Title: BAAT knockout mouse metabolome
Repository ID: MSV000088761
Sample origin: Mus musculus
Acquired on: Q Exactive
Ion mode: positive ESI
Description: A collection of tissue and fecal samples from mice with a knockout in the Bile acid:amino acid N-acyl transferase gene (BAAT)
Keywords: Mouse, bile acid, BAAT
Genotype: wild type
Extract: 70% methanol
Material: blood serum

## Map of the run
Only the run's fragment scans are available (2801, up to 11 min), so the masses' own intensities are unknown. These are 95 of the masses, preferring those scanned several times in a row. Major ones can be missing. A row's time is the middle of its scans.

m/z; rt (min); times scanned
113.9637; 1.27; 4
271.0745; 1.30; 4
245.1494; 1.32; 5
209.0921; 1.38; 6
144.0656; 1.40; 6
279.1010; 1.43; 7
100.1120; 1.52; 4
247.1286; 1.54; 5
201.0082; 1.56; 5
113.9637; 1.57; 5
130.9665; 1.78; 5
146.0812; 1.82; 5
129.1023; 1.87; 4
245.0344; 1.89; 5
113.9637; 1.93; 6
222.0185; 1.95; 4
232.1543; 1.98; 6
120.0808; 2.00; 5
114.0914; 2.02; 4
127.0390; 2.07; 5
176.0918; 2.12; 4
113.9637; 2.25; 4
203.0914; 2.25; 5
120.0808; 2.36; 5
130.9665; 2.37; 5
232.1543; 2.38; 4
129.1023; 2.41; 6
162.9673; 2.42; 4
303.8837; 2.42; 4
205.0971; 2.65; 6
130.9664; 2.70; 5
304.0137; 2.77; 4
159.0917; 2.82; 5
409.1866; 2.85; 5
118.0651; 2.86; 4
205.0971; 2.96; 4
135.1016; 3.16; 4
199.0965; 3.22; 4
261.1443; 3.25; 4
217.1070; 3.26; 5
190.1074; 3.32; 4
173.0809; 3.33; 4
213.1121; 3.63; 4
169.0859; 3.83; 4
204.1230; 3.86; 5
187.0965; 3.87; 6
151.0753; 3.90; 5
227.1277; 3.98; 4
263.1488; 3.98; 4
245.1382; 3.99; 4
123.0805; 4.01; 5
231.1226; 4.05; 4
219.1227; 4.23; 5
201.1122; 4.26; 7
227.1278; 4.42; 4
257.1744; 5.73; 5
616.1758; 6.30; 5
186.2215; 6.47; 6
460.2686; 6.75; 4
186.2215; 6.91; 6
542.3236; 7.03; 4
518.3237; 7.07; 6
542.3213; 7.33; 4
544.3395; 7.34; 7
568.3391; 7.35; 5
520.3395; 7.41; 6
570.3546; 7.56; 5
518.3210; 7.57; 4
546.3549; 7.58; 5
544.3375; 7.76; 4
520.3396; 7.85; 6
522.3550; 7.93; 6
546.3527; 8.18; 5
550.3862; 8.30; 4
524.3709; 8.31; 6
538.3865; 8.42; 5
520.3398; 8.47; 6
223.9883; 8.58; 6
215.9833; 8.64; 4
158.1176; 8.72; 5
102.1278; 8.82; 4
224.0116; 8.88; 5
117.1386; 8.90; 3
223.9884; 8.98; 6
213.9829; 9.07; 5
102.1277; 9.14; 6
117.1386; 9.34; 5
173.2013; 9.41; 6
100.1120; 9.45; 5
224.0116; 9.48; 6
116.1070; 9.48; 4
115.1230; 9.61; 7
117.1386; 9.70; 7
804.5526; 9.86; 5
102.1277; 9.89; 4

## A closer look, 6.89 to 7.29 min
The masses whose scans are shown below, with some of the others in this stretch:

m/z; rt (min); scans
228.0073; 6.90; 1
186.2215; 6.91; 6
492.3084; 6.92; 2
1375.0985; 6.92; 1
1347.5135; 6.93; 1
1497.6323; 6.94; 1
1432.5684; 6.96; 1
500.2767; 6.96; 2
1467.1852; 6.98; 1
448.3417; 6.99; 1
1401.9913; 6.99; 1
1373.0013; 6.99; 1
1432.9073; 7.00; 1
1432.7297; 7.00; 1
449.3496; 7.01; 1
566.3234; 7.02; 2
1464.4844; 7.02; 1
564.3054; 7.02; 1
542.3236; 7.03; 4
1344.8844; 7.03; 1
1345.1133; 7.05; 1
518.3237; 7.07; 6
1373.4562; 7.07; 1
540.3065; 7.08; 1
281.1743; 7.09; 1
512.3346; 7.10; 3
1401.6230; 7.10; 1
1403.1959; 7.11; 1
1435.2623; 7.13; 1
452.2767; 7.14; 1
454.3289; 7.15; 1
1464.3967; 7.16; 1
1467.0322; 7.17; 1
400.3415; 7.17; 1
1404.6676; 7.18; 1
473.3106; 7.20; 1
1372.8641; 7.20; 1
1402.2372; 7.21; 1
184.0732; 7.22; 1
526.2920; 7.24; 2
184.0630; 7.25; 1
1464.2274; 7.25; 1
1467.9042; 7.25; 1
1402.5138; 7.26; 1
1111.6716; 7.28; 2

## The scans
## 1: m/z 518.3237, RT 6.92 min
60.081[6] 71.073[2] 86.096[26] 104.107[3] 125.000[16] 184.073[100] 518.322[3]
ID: LPC 18:3, C26H48NO7P, [M+H]+; lysophosphatidylcholine by its class-specific fragments.
Assigned peaks: 60.081 C3H10N+; 86.096 C5H12N+; 125.000 C2H6O4P+; 184.073 C5H15NO4P+; 518.322 C26H49NO7P+ precursor

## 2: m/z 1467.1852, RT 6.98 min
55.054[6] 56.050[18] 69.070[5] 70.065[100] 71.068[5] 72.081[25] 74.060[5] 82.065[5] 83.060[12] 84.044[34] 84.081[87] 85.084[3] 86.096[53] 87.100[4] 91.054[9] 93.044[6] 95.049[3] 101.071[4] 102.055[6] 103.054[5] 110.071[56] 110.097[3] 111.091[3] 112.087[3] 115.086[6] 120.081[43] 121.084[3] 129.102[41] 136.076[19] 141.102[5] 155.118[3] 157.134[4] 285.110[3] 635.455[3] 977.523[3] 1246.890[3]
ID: Fragments with one fitting formula: 136.076 C8H10NO+, 129.102 C6H13N2O+, 120.081 C8H10N+, 115.086 C5H11N2O+, 110.071 C5H8N3+, 103.054 C8H7+, 102.055 C4H8NO2+, 93.044 C5H5N2+, 91.054 C7H7+, 86.096 C5H12N+, 84.081 C5H10N+, 84.044 C4H6NO+, 83.060 C4H7N2+, 72.081 C4H10N+, 70.065 C4H8N+, 69.070 C5H9+, 56.050 C3H6N+, 55.054 C4H7+. Often a marker: 136.076 (tyrosine immonium), 120.081 (phenylalanine immonium), 110.071 (histidine immonium); isomers are possible.

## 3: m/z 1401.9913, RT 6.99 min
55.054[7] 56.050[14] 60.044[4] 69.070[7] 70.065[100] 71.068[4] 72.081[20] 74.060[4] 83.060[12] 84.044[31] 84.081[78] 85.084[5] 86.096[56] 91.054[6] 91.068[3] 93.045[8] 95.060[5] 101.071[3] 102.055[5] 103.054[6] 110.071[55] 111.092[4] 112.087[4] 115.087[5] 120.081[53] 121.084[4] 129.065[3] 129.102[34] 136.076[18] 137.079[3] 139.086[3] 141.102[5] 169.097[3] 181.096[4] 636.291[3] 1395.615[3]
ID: Fragments with one fitting formula: 136.076 C8H10NO+, 129.102 C6H13N2O+, 120.081 C8H10N+, 115.087 C5H11N2O+, 110.071 C5H8N3+, 103.054 C8H7+, 93.045 C5H5N2+, 91.054 C7H7+, 86.096 C5H12N+, 84.081 C5H10N+, 84.044 C4H6NO+, 83.060 C4H7N2+, 72.081 C4H10N+, 70.065 C4H8N+, 69.070 C5H9+, 56.050 C3H6N+, 55.054 C4H7+. Often a marker: 136.076 (tyrosine immonium), 120.081 (phenylalanine immonium), 110.071 (histidine immonium); isomers are possible.

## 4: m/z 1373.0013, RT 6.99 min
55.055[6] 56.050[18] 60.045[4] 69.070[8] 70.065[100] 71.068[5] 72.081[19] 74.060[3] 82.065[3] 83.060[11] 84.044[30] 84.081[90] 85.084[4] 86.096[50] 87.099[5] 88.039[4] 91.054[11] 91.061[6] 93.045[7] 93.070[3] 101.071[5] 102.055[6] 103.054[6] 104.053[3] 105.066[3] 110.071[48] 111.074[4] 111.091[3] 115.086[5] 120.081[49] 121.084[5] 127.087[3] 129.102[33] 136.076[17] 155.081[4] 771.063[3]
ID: Fragments with one fitting formula: 136.076 C8H10NO+, 129.102 C6H13N2O+, 120.081 C8H10N+, 115.086 C5H11N2O+, 110.071 C5H8N3+, 103.054 C8H7+, 102.055 C4H8NO2+, 93.045 C5H5N2+, 91.054 C7H7+, 86.096 C5H12N+, 84.081 C5H10N+, 84.044 C4H6NO+, 83.060 C4H7N2+, 72.081 C4H10N+, 70.065 C4H8N+, 69.070 C5H9+, 56.050 C3H6N+, 55.055 C4H7+. Often a marker: 136.076 (tyrosine immonium), 120.081 (phenylalanine immonium), 110.071 (histidine immonium); isomers are possible.

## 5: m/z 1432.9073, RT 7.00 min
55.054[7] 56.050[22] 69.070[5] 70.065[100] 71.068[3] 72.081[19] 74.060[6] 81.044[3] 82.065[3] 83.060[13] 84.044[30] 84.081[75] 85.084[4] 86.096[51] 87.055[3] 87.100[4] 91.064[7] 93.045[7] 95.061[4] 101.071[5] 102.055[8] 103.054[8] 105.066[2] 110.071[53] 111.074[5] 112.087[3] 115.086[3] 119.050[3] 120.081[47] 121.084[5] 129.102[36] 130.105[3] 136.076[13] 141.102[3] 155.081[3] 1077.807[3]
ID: Fragments with one fitting formula: 136.076 C8H10NO+, 129.102 C6H13N2O+, 120.081 C8H10N+, 110.071 C5H8N3+, 103.054 C8H7+, 102.055 C4H8NO2+, 101.071 C4H9N2O+, 93.045 C5H5N2+, 86.096 C5H12N+, 84.081 C5H10N+, 84.044 C4H6NO+, 83.060 C4H7N2+, 74.060 C3H8NO+, 72.081 C4H10N+, 70.065 C4H8N+, 56.050 C3H6N+, 55.054 C4H7+. Often a marker: 120.081 (phenylalanine immonium), 110.071 (histidine immonium), 86.096 (leucine or isoleucine immonium); isomers are possible.

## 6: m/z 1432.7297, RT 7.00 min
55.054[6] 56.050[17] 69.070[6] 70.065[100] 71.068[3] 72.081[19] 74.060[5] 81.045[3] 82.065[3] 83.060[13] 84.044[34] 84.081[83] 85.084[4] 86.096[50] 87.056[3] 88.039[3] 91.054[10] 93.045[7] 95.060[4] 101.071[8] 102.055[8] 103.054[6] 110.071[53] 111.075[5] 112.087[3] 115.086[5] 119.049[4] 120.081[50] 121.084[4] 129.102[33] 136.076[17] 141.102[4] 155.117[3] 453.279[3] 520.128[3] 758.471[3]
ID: Fragments with one fitting formula: 136.076 C8H10NO+, 129.102 C6H13N2O+, 120.081 C8H10N+, 110.071 C5H8N3+, 103.054 C8H7+, 102.055 C4H8NO2+, 101.071 C4H9N2O+, 93.045 C5H5N2+, 91.054 C7H7+, 86.096 C5H12N+, 84.081 C5H10N+, 84.044 C4H6NO+, 83.060 C4H7N2+, 74.060 C3H8NO+, 72.081 C4H10N+, 70.065 C4H8N+, 69.070 C5H9+, 56.050 C3H6N+, 55.054 C4H7+. Often a marker: 136.076 (tyrosine immonium), 120.081 (phenylalanine immonium), 110.071 (histidine immonium); isomers are possible.

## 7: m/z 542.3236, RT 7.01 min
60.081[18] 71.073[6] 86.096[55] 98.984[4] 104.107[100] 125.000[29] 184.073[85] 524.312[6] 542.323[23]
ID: LPC 20:5, C28H48NO7P, [M+H]+; lysophosphatidylcholine by its class-specific fragments. Double-bond position and branching are not determined.
Assigned peaks: 60.081 C3H10N+; 86.096 C5H12N+; 104.107 C5H14NO+; 125.000 C2H6O4P+; 184.073 C5H15NO4P+; 524.312 C28H47NO6P+; 542.323 C28H49NO7P+ precursor

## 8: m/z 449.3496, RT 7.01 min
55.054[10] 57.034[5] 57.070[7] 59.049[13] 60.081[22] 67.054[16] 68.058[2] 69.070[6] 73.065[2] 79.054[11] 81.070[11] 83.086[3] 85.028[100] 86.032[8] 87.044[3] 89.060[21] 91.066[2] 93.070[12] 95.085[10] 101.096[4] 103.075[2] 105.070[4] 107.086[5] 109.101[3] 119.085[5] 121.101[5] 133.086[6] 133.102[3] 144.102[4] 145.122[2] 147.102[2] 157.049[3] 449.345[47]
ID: Fragments with one fitting formula: 133.086 C6H13O3+, 119.085 C9H11+, 95.085 C7H11+, 93.070 C7H9+, 89.060 C4H9O2+, 85.028 C4H5O2+, 81.070 C6H9+, 79.054 C6H7+, 69.070 C5H9+, 67.054 C5H7+, 60.081 C3H10N+, 59.049 C3H7O+, 57.070 C4H9+, 57.034 C3H5O+, 55.054 C4H7+. Often a marker: 89.060 (polyethylene glycol unit), 85.028 (the acylcarnitine marker); isomers are possible.

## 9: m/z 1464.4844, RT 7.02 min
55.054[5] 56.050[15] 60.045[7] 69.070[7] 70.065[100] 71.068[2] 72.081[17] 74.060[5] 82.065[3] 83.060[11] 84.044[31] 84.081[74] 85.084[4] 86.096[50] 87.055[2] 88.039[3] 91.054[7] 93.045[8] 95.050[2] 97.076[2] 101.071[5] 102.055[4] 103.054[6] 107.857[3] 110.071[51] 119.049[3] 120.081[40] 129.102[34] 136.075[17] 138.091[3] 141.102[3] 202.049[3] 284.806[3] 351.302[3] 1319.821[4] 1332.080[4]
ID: Fragments with one fitting formula: 136.075 C8H10NO+, 129.102 C6H13N2O+, 120.081 C8H10N+, 110.071 C5H8N3+, 103.054 C8H7+, 101.071 C4H9N2O+, 93.045 C5H5N2+, 91.054 C7H7+, 86.096 C5H12N+, 84.081 C5H10N+, 84.044 C4H6NO+, 83.060 C4H7N2+, 72.081 C4H10N+, 70.065 C4H8N+, 69.070 C5H9+, 60.045 C2H6NO+, 56.050 C3H6N+, 55.054 C4H7+. Often a marker: 136.075 (tyrosine immonium), 120.081 (phenylalanine immonium), 110.071 (histidine immonium); isomers are possible.

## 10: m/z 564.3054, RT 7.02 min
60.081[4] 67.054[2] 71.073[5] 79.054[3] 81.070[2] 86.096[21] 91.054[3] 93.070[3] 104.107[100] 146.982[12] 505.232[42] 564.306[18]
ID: Elutes with scan 7, and the two masses fit one molecule, C28H48NO7P, as [M+H]+ there and [M+Na]+ here. A weak lead: LPC 20:5, C28H48NO7P, [M+Na]+. (p = 0.51).
Assigned peaks: 86.096 C5H12N+; 104.107 C5H14NO+; 146.982 C2H5NaO4P+; 505.232 C25H39NaO7P+; 564.306 C28H48NNaO7P+ precursor

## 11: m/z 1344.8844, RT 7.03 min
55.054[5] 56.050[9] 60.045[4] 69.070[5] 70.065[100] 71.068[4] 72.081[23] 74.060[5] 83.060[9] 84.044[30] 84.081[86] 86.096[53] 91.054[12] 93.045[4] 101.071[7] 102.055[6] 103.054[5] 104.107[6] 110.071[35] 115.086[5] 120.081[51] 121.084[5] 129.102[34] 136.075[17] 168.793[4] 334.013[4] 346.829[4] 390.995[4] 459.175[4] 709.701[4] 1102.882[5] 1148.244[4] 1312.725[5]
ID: Fragments with one fitting formula: 136.075 C8H10NO+, 129.102 C6H13N2O+, 120.081 C8H10N+, 115.086 C5H11N2O+, 110.071 C5H8N3+, 104.107 C5H14NO+, 103.054 C8H7+, 102.055 C4H8NO2+, 101.071 C4H9N2O+, 91.054 C7H7+, 86.096 C5H12N+, 84.081 C5H10N+, 84.044 C4H6NO+, 83.060 C4H7N2+, 72.081 C4H10N+, 70.065 C4H8N+, 69.070 C5H9+, 56.050 C3H6N+. Often a marker: 136.075 (tyrosine immonium), 120.081 (phenylalanine immonium), 110.071 (histidine immonium); isomers are possible.

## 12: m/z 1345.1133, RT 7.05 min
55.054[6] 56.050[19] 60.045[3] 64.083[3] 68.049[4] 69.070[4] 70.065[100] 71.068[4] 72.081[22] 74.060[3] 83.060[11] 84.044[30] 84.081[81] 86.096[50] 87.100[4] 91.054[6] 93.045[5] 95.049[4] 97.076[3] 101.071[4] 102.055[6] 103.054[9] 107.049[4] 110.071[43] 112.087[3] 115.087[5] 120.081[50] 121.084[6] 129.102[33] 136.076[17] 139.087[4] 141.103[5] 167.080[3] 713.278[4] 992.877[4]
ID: Fragments with one fitting formula: 136.076 C8H10NO+, 129.102 C6H13N2O+, 120.081 C8H10N+, 115.087 C5H11N2O+, 110.071 C5H8N3+, 103.054 C8H7+, 102.055 C4H8NO2+, 91.054 C7H7+, 86.096 C5H12N+, 84.081 C5H10N+, 84.044 C4H6NO+, 83.060 C4H7N2+, 72.081 C4H10N+, 70.065 C4H8N+, 56.050 C3H6N+, 55.054 C4H7+. Often a marker: 136.076 (tyrosine immonium), 120.081 (phenylalanine immonium), 110.071 (histidine immonium); isomers are possible.

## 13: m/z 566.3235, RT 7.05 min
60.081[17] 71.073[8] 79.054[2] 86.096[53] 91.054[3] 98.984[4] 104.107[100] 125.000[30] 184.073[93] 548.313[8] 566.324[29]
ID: Best ion formula, uncertain: C30H49NO7P+. (p = 0.51).
Assigned peaks: 60.081 C3H10N+; 86.096 C5H12N+; 104.107 C5H14NO+; 125.000 C2H6O4P+; 184.073 C5H15NO4P+; 548.313 C30H47NO6P+; 566.324 C30H49NO7P+ precursor

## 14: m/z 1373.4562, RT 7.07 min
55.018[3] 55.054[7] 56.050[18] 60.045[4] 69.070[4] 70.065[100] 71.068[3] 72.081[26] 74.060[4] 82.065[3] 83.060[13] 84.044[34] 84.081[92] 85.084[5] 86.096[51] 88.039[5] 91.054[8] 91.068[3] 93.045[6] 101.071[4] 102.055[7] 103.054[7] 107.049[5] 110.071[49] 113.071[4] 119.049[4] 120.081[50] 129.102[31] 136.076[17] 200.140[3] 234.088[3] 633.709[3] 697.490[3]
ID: Fragments with one fitting formula: 136.076 C8H10NO+, 129.102 C6H13N2O+, 120.081 C8H10N+, 110.071 C5H8N3+, 103.054 C8H7+, 102.055 C4H8NO2+, 93.045 C5H5N2+, 91.054 C7H7+, 88.039 C3H6NO2+, 86.096 C5H12N+, 84.081 C5H10N+, 84.044 C4H6NO+, 83.060 C4H7N2+, 72.081 C4H10N+, 70.065 C4H8N+, 56.050 C3H6N+, 55.054 C4H7+. Often a marker: 136.076 (tyrosine immonium), 120.081 (phenylalanine immonium), 110.071 (histidine immonium); isomers are possible.

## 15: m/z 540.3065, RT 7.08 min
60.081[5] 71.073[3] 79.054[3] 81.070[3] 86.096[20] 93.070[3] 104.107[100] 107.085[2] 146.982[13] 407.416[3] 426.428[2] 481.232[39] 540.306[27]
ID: Appears at about the same time as scan 1, and together they fit one molecule, C26H48NO7P, as [M+H]+ there and [M+Na]+ here. So this ion is probably C26H48NNaO7P+.
Assigned peaks: 79.054 C6H7+; 81.070 C6H9+; 86.096 C5H12N+; 93.070 C7H9+; 104.107 C5H14NO+; 146.982 C2H5NaO4P+; 481.232 C23H39NaO7P+; 540.306 C26H48NNaO7P+ precursor

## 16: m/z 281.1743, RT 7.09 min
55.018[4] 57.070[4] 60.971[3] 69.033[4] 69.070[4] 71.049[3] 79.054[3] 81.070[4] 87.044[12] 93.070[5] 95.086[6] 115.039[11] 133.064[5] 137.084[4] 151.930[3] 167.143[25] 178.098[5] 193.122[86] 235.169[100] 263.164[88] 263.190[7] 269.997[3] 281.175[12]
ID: Likely formula C16H24O4 ([M+H]+, ion C16H25O4+). (p = 0.98).
Possible structures for C16H24O4 [M+H]+ (probability): CCCCCc1oc(C(=O)CCCC(=O)O)c(C)c1C (in silico): 15%; none of these: 85%
Assigned peaks: 69.033 C4H5O+; 69.070 C5H9+; 87.044 C4H7O2+; 93.070 C7H9+; 95.086 C7H11+; 115.039 C5H7O3+; 133.064 C9H9O+; 167.143 C11H19O+; 193.122 C12H17O2+; 235.169 C15H23O2+; 263.164 C16H23O3+; 281.175 C16H25O4+ precursor

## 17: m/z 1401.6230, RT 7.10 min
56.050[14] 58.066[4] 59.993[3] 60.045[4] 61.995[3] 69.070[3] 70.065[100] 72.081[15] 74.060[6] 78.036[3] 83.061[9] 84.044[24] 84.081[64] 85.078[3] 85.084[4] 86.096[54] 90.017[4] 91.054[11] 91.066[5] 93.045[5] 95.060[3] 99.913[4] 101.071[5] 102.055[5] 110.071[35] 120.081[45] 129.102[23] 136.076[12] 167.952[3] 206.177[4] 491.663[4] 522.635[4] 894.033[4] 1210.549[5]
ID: Fragments with one fitting formula: 129.102 C6H13N2O+, 120.081 C8H10N+, 110.071 C5H8N3+, 102.055 C4H8NO2+, 91.054 C7H7+, 86.096 C5H12N+, 84.081 C5H10N+, 84.044 C4H6NO+, 83.061 C4H7N2+, 74.060 C3H8NO+, 72.081 C4H10N+, 70.065 C4H8N+, 56.050 C3H6N+. Often a marker: 120.081 (phenylalanine immonium), 110.071 (histidine immonium), 86.096 (leucine or isoleucine immonium); isomers are possible.

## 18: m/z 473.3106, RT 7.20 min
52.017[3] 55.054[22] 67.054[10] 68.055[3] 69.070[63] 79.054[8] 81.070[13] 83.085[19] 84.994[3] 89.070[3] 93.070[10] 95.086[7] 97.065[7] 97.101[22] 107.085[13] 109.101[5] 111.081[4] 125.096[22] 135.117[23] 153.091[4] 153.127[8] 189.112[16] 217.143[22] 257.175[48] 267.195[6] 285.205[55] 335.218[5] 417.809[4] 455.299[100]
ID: Likely formula C25H44O8 ([M+H]+, ion C25H45O8+). (p = 0.98).
Possible structures for C25H44O8 [M+H]+ (probability): CC(C)(COC(=O)CCCCCCCCCC(=O)O)COC(=O)CCCCCCCC(=O)O (in silico): 17%; none of these: 83%
Assigned peaks: 55.054 C4H7+; 67.054 C5H7+; 69.070 C5H9+; 79.054 C6H7+; 81.070 C6H9+; 83.085 C6H11+; 93.070 C7H9+; 95.086 C7H11+; 97.065 C6H9O+; 97.101 C7H13+; 107.085 C8H11+; 109.101 C8H13+; 125.096 C8H13O+; 135.117 C10H15+; 153.127 C10H17O+; 189.112 C9H17O4+; 217.143 C11H21O4+; 257.175 C14H25O4+; 267.195 C16H27O3+; 285.205 C16H29O4+; 455.299 C25H43O7+

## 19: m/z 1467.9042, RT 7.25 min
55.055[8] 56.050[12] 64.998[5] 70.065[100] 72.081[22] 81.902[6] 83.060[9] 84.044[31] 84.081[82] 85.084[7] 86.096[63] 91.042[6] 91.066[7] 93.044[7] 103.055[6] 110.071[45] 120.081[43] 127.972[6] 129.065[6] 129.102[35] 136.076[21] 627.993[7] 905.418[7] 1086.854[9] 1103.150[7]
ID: Fragments with one fitting formula: 136.076 C8H10NO+, 129.102 C6H13N2O+, 120.081 C8H10N+, 110.071 C5H8N3+, 93.044 C5H5N2+, 86.096 C5H12N+, 84.081 C5H10N+, 84.044 C4H6NO+, 83.060 C4H7N2+, 72.081 C4H10N+, 70.065 C4H8N+, 56.050 C3H6N+. Often a marker: 136.076 (tyrosine immonium), 120.081 (phenylalanine immonium), 110.071 (histidine immonium); isomers are possible.

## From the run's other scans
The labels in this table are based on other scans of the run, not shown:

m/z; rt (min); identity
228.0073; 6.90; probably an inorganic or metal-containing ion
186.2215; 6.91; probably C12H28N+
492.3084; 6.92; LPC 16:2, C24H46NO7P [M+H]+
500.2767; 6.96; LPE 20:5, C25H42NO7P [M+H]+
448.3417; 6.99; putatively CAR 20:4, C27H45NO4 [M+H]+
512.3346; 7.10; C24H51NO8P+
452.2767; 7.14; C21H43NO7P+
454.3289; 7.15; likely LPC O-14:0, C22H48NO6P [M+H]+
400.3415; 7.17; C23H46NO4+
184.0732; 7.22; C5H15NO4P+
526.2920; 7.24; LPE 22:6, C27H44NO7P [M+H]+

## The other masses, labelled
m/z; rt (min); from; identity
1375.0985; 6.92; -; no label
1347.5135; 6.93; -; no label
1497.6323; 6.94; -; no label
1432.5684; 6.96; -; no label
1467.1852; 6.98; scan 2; no label
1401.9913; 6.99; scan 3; no label
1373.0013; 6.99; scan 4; no label
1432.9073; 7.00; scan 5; no label
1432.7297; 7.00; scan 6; no label
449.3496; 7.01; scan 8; no label
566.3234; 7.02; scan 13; tentatively C30H49NO7P+
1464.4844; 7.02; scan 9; no label
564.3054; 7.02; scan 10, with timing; probably [M+Na]+ of the molecule that gives 542.3236 (LPC 20:5)
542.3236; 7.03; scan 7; LPC 20:5, C28H48NO7P [M+H]+
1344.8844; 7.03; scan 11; no label
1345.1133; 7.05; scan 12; no label
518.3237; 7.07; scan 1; LPC 18:3, C26H48NO7P [M+H]+
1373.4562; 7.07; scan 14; no label
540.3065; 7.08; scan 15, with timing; probably [M+Na]+ of the molecule that gives 518.3237 (LPC 18:3)
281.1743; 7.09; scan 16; probably C16H24O4 [M+H]+
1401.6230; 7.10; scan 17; no label
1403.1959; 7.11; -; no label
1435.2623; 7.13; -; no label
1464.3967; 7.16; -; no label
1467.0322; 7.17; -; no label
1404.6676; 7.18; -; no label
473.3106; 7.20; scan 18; probably C25H44O8 [M+H]+
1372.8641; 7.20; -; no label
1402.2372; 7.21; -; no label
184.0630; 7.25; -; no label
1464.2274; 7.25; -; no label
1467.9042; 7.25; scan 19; no label
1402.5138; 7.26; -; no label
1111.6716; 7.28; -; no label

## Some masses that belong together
- At 7.03 min, 2 masses probably come from one molecule, LPC 20:5 (C28H48NO7P): 542.3236 [M+H]+ and 564.3054 [M+Na]+.
- At 7.07 min, 2 masses probably come from one molecule, LPC 18:3 (C26H48NO7P): 518.3237 [M+H]+ and 540.3065 [M+Na]+.